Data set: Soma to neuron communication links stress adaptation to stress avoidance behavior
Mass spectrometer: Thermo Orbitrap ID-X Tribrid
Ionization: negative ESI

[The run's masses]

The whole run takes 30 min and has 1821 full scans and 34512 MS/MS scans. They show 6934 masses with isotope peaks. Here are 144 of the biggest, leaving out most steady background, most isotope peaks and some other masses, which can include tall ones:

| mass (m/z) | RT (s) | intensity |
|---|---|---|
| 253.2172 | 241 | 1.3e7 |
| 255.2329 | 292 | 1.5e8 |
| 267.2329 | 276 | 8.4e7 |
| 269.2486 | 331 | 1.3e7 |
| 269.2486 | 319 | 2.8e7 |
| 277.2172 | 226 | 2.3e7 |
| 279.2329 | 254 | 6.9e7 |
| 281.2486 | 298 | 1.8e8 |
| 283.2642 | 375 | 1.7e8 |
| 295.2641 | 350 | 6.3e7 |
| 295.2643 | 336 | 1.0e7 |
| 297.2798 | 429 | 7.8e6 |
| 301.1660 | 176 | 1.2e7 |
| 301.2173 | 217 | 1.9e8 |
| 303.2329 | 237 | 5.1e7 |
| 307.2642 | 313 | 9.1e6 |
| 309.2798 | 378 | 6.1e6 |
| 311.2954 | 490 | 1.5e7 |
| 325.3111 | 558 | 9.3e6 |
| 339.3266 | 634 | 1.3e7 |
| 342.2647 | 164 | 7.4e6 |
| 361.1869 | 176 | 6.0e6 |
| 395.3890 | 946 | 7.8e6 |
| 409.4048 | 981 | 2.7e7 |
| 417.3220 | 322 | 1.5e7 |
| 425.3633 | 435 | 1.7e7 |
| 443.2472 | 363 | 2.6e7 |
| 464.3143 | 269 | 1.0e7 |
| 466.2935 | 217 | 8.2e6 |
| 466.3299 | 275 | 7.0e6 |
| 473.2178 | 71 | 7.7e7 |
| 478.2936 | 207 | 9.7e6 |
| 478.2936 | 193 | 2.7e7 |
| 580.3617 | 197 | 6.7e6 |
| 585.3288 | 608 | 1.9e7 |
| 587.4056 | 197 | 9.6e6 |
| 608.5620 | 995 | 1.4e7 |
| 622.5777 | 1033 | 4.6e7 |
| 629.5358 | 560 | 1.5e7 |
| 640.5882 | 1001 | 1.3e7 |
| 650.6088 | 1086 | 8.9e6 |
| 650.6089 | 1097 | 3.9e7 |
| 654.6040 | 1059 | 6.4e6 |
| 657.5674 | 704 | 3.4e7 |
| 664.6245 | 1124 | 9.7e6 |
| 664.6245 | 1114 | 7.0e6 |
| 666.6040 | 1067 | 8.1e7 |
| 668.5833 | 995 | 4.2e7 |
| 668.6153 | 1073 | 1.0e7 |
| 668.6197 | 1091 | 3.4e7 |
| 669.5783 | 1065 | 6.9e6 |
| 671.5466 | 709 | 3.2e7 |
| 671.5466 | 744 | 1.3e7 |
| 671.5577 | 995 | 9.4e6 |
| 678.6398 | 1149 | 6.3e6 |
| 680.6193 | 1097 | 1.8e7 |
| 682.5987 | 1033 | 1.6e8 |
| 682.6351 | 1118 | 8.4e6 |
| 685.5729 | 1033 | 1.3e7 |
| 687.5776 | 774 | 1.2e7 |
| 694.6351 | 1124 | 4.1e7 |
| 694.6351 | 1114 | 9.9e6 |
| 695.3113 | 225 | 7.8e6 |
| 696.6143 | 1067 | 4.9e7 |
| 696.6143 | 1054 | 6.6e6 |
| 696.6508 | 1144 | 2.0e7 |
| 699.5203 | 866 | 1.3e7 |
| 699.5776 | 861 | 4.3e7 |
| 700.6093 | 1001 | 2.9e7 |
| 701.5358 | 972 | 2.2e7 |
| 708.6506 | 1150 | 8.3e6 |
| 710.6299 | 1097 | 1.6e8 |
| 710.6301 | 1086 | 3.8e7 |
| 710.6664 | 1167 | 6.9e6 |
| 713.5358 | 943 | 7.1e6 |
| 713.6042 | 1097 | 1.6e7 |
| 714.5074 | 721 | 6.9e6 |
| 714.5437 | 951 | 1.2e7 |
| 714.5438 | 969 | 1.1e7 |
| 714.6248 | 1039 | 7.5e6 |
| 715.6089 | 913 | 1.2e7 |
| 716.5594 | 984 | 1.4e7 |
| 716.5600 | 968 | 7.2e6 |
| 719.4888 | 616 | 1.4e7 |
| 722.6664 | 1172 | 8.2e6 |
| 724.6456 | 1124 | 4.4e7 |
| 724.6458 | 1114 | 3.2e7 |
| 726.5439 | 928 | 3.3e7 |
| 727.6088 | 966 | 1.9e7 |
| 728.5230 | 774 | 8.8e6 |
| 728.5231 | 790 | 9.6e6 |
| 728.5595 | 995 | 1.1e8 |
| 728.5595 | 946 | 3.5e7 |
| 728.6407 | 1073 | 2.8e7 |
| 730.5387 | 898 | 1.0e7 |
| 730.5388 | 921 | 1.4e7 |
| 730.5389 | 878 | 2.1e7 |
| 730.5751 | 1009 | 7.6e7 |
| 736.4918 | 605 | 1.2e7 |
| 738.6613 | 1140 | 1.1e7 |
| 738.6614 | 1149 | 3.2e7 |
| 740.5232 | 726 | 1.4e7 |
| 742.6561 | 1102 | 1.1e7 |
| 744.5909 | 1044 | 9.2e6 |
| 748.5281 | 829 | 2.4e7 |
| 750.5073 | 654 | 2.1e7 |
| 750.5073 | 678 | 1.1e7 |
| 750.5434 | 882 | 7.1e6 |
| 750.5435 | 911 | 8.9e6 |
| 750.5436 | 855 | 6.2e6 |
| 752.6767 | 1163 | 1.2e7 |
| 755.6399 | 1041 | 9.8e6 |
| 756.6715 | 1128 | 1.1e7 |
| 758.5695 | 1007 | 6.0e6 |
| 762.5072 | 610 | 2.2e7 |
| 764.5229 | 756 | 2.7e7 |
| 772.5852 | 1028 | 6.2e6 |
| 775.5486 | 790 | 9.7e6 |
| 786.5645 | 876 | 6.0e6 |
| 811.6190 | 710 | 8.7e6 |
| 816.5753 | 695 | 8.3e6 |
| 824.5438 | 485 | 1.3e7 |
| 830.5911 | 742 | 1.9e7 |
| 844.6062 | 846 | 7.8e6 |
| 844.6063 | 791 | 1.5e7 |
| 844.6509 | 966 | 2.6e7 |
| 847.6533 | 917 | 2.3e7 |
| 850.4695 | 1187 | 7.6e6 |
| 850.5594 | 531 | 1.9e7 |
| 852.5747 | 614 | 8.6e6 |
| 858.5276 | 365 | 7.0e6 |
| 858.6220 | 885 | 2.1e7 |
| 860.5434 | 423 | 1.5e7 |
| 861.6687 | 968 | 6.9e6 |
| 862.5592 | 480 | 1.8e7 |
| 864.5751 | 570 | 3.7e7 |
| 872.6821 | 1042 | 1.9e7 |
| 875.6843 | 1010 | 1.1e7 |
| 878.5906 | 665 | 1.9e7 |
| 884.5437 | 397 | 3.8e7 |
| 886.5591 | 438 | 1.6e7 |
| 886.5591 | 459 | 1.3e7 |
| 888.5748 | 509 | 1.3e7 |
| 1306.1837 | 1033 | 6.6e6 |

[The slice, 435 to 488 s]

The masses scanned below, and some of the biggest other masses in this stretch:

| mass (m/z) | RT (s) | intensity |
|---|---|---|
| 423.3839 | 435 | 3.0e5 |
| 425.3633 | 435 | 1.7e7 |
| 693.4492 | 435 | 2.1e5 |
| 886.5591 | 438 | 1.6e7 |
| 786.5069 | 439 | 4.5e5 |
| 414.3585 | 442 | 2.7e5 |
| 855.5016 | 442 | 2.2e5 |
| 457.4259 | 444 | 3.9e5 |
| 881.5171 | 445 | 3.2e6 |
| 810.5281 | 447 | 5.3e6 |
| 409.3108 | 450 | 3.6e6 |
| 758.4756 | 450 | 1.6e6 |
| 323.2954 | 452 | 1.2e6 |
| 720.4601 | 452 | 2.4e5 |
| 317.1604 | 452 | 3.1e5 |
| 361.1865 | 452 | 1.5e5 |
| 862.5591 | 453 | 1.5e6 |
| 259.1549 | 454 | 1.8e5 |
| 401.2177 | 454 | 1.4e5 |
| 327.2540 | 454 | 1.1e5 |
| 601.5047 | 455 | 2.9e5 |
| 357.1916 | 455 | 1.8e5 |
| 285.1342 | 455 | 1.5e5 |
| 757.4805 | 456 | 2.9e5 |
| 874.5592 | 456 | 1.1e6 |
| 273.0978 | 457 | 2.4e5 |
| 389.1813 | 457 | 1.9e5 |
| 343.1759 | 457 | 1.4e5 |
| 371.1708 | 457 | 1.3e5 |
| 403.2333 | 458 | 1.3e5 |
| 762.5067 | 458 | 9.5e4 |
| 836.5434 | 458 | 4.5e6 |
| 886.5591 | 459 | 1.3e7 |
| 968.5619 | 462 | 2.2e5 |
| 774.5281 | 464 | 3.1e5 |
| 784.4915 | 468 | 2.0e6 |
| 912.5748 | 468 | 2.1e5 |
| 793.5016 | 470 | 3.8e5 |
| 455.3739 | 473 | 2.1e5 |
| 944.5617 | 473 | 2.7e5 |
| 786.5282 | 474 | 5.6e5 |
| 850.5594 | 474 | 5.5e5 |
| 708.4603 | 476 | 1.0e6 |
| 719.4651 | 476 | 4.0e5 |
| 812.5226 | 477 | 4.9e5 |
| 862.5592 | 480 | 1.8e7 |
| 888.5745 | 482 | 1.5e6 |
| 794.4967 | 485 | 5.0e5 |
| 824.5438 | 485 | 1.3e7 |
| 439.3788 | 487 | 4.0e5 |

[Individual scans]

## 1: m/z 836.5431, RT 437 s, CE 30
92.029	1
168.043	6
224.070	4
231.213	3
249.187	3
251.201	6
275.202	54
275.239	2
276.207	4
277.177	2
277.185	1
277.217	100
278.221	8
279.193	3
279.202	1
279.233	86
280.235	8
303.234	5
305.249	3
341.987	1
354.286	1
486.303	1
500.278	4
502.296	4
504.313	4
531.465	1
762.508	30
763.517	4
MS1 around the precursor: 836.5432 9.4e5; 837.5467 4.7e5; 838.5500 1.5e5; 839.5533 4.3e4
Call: Lipid: PC 36:6 (C44H76NO8P, [M+CH3COO]-). Sum composition; the individual chains are not resolved.

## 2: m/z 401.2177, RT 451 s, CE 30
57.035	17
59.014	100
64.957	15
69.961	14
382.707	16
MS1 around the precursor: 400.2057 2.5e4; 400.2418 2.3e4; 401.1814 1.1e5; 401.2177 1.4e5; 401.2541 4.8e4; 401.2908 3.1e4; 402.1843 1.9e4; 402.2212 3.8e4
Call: Composition C20H33O8-; not identified further. Estimated probability 1.00.

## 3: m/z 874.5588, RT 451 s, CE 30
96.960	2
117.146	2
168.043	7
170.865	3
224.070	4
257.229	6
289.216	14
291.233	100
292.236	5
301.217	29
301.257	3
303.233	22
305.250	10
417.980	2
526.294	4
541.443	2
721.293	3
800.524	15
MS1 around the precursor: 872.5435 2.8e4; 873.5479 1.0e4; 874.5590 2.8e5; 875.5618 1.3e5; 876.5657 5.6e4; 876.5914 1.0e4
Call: Assigned ions: 301.217 C20H29O2-, 291.233 C19H31O2-. Fragments are those of a phosphatidylcholine. Mass fits PC 39:8, C47H78NO8P, as [M+CH3COO]-.

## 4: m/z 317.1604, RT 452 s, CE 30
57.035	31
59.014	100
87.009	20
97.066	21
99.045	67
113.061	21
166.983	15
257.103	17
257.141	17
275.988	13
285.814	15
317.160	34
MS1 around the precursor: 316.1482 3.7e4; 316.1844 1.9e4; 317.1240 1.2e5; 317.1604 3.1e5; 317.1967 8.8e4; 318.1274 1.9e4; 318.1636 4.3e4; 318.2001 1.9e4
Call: Composition C15H25O7-; not identified further. Estimated probability 0.92.

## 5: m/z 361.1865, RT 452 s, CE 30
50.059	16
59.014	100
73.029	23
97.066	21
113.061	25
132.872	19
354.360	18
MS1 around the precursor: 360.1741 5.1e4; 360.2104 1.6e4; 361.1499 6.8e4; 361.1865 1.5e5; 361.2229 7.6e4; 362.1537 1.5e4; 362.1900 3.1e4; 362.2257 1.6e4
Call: Assigned ions: 113.061 C6H9O2-, 97.066 C6H9O-, 73.029 C3H5O2-, 59.014 C2H3O2-. Composition C17H29O8-; not identified further. Estimated probability 0.98.

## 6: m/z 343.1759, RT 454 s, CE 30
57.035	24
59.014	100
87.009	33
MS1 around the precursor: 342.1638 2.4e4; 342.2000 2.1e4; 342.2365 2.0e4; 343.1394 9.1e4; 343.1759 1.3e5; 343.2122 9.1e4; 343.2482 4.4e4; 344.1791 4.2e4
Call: Fragment formulas: 87.009 C3H3O3-, 59.014 C2H3O2-. Composition C17H27O7-; not identified further. Estimated probability 0.99.

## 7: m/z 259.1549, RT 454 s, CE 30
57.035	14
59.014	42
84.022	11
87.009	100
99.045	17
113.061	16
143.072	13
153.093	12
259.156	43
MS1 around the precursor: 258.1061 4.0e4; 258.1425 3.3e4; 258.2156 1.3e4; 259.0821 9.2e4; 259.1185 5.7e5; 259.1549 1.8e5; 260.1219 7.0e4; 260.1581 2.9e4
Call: Fragments: 99.045 C5H7O2-, 87.009 C3H3O3-, 59.014 C2H3O2-. Composition C13H23O5-; not identified further. Estimated probability 1.00.

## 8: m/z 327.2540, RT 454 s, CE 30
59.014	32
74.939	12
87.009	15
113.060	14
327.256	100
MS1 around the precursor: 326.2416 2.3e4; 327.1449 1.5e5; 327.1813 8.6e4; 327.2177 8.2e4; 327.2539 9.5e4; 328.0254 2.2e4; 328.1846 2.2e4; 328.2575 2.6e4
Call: Composition C19H35O4-; not identified further. Estimated probability 0.90.

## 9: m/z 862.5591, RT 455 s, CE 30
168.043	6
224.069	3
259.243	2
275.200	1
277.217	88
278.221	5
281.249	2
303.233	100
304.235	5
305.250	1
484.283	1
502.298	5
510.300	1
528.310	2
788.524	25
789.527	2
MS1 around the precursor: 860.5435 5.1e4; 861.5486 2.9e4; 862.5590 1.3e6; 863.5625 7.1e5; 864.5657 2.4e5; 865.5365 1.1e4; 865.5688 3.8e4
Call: Assigned product ions: 788.524 C45H75NO8P-, 303.233 C20H31O2-, 277.217 C18H29O2-, 168.043 C4H11NO4P-. The fragments point to phosphatidylcholine: PC 18:3_20:4, C46H78NO8P, [M+CH3COO]-.

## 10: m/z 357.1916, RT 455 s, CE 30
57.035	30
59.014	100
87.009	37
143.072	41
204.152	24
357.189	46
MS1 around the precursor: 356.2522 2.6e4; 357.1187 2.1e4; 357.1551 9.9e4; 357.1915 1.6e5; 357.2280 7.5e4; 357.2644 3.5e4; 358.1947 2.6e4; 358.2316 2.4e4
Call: Peaks explained: 143.072 C7H11O3-, 87.009 C3H3O3-, 59.014 C2H3O2-, 57.035 C3H5O-. Composition C18H29O7-; not identified further. Estimated probability 0.91.

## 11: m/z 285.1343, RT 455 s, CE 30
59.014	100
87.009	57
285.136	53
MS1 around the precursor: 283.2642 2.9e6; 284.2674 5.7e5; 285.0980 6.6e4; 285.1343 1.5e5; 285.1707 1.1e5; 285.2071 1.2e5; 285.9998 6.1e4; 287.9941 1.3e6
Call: Assigned ions: 87.009 C3H3O3-, 59.014 C2H3O2-. Composition C14H21O6-; not identified further. Estimated probability 0.98.

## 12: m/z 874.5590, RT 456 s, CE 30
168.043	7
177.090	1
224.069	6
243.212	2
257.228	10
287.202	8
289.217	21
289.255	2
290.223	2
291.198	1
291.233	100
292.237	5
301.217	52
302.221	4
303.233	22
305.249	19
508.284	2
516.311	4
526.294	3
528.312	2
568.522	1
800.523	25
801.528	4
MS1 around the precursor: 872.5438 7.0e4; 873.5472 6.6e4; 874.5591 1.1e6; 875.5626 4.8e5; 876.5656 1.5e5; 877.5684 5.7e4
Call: Fragments: 301.217 C20H29O2-, 291.233 C19H31O2-. Level 3: PC 39:8 | C47H78NO8P | [M+CH3COO]-. Only the total of carbons and double bonds is known.

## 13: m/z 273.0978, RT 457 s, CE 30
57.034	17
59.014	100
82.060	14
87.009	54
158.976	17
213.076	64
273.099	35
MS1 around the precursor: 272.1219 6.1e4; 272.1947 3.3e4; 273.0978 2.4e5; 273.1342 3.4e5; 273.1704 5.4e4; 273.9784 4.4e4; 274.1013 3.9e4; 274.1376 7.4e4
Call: Fragment formulas: 87.009 C3H3O3-, 59.014 C2H3O2-, 57.034 C3H5O-. Composition C12H17O7-; not identified further. Estimated probability 0.99.

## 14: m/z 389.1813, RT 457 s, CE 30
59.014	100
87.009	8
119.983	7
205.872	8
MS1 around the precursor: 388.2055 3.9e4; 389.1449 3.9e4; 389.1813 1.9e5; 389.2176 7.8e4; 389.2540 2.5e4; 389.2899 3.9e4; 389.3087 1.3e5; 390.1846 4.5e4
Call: Assigned ions: 87.009 C3H3O3-, 59.014 C2H3O2-. Composition C18H29O9-; not identified further. Estimated probability 0.96.

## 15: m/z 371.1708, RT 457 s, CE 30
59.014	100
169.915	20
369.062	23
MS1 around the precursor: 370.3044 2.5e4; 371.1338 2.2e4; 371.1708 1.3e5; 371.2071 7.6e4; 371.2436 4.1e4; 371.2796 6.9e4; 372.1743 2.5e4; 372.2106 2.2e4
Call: Composition C18H27O8-; not identified further. Estimated probability 0.93.

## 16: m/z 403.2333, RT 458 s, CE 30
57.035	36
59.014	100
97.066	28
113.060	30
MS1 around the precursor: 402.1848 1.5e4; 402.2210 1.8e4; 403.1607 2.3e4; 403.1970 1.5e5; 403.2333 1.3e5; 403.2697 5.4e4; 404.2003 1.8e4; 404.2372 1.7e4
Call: Peaks explained: 59.014 C2H3O2-, 57.035 C3H5O-. Composition C20H35O8-; not identified further. Estimated probability 0.98.

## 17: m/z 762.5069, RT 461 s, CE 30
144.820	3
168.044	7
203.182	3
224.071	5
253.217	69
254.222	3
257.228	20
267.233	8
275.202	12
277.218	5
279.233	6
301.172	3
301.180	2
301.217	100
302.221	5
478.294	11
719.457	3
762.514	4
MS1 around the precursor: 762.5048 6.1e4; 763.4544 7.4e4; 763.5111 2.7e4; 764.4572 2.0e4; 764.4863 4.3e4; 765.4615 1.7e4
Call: Assigned product ions: 301.217 C20H29O2-, 253.217 C16H29O2-. Ion C43H73NO8P-, likely [M-H]- of C43H74NO8P; structure open. Estimated probability 0.98. Likely class: Glycerophospholipids.

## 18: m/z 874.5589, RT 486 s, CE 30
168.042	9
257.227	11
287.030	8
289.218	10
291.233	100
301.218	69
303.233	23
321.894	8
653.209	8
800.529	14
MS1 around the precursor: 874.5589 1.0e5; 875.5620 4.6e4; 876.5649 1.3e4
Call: Fragments: 301.218 C20H29O2-, 291.233 C19H31O2-. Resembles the [M+CH3COO]- spectrum of PC 38:7 (m/z 862.5604); the precursor differs by +C. Likely C47H78NO8P, observed as [M+CH3COO]-. The link is tentative.

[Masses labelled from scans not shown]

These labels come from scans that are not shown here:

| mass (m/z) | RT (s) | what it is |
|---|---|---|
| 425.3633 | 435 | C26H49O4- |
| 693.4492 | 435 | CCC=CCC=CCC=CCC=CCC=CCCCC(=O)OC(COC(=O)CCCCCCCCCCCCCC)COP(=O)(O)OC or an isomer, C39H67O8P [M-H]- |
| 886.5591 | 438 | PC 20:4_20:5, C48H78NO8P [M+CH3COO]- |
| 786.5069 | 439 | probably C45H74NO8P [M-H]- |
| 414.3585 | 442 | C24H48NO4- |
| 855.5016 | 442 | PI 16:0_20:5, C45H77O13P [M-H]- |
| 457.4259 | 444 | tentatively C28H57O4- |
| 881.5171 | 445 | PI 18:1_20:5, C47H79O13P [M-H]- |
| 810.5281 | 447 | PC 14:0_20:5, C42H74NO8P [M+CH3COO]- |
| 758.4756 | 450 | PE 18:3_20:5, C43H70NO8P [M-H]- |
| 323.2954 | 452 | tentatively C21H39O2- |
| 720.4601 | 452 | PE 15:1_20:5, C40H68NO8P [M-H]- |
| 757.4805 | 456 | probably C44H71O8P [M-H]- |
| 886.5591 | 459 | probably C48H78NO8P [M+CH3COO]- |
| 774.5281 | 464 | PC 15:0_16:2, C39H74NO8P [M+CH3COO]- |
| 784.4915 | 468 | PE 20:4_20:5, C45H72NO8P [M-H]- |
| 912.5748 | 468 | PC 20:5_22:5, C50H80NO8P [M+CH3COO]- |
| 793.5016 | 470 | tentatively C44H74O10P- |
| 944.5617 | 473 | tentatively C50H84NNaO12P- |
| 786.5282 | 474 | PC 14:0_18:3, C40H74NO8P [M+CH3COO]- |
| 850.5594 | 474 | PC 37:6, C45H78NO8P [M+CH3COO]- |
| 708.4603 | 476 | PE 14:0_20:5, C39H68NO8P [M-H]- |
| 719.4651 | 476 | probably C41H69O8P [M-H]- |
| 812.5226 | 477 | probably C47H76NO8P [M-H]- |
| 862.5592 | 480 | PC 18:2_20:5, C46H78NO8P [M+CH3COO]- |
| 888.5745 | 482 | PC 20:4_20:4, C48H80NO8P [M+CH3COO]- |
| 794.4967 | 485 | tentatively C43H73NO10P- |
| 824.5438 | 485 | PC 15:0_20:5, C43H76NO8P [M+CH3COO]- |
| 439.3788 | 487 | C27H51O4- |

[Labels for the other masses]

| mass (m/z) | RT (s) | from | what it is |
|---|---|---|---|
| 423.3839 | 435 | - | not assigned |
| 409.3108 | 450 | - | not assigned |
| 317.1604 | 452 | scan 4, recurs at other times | C15H25O7- (perhaps background, or a peak's tail) |
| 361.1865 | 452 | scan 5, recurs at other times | C17H29O8- (perhaps background, or a peak's tail) |
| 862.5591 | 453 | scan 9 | PC 18:3_20:4, C46H78NO8P [M+CH3COO]- |
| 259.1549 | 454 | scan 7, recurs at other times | C13H23O5- (perhaps background, or a peak's tail) |
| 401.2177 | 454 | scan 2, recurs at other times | C20H33O8- (perhaps background, or a peak's tail) |
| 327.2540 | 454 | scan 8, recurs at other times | C19H35O4- (perhaps background, or a peak's tail) |
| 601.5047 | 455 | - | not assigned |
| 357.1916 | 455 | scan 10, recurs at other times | C18H29O7- (perhaps background, or a peak's tail) |
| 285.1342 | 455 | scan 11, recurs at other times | C14H21O6- (perhaps background, or a peak's tail) |
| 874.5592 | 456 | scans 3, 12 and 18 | PC 39:8, C47H78NO8P [M+CH3COO]- |
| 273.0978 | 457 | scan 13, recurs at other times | C12H17O7- (perhaps background, or a peak's tail) |
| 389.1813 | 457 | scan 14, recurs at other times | C18H29O9- (perhaps background, or a peak's tail) |
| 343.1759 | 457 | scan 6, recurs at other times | C17H27O7- (perhaps background, or a peak's tail) |
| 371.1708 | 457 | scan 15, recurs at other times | C18H27O8- (perhaps background, or a peak's tail) |
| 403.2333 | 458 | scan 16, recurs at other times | C20H35O8- (perhaps background, or a peak's tail) |
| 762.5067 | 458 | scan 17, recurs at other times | probably C43H74NO8P [M-H]- (perhaps background, or a peak's tail) |
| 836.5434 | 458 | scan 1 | PC 36:6, C44H76NO8P [M+CH3COO]- |
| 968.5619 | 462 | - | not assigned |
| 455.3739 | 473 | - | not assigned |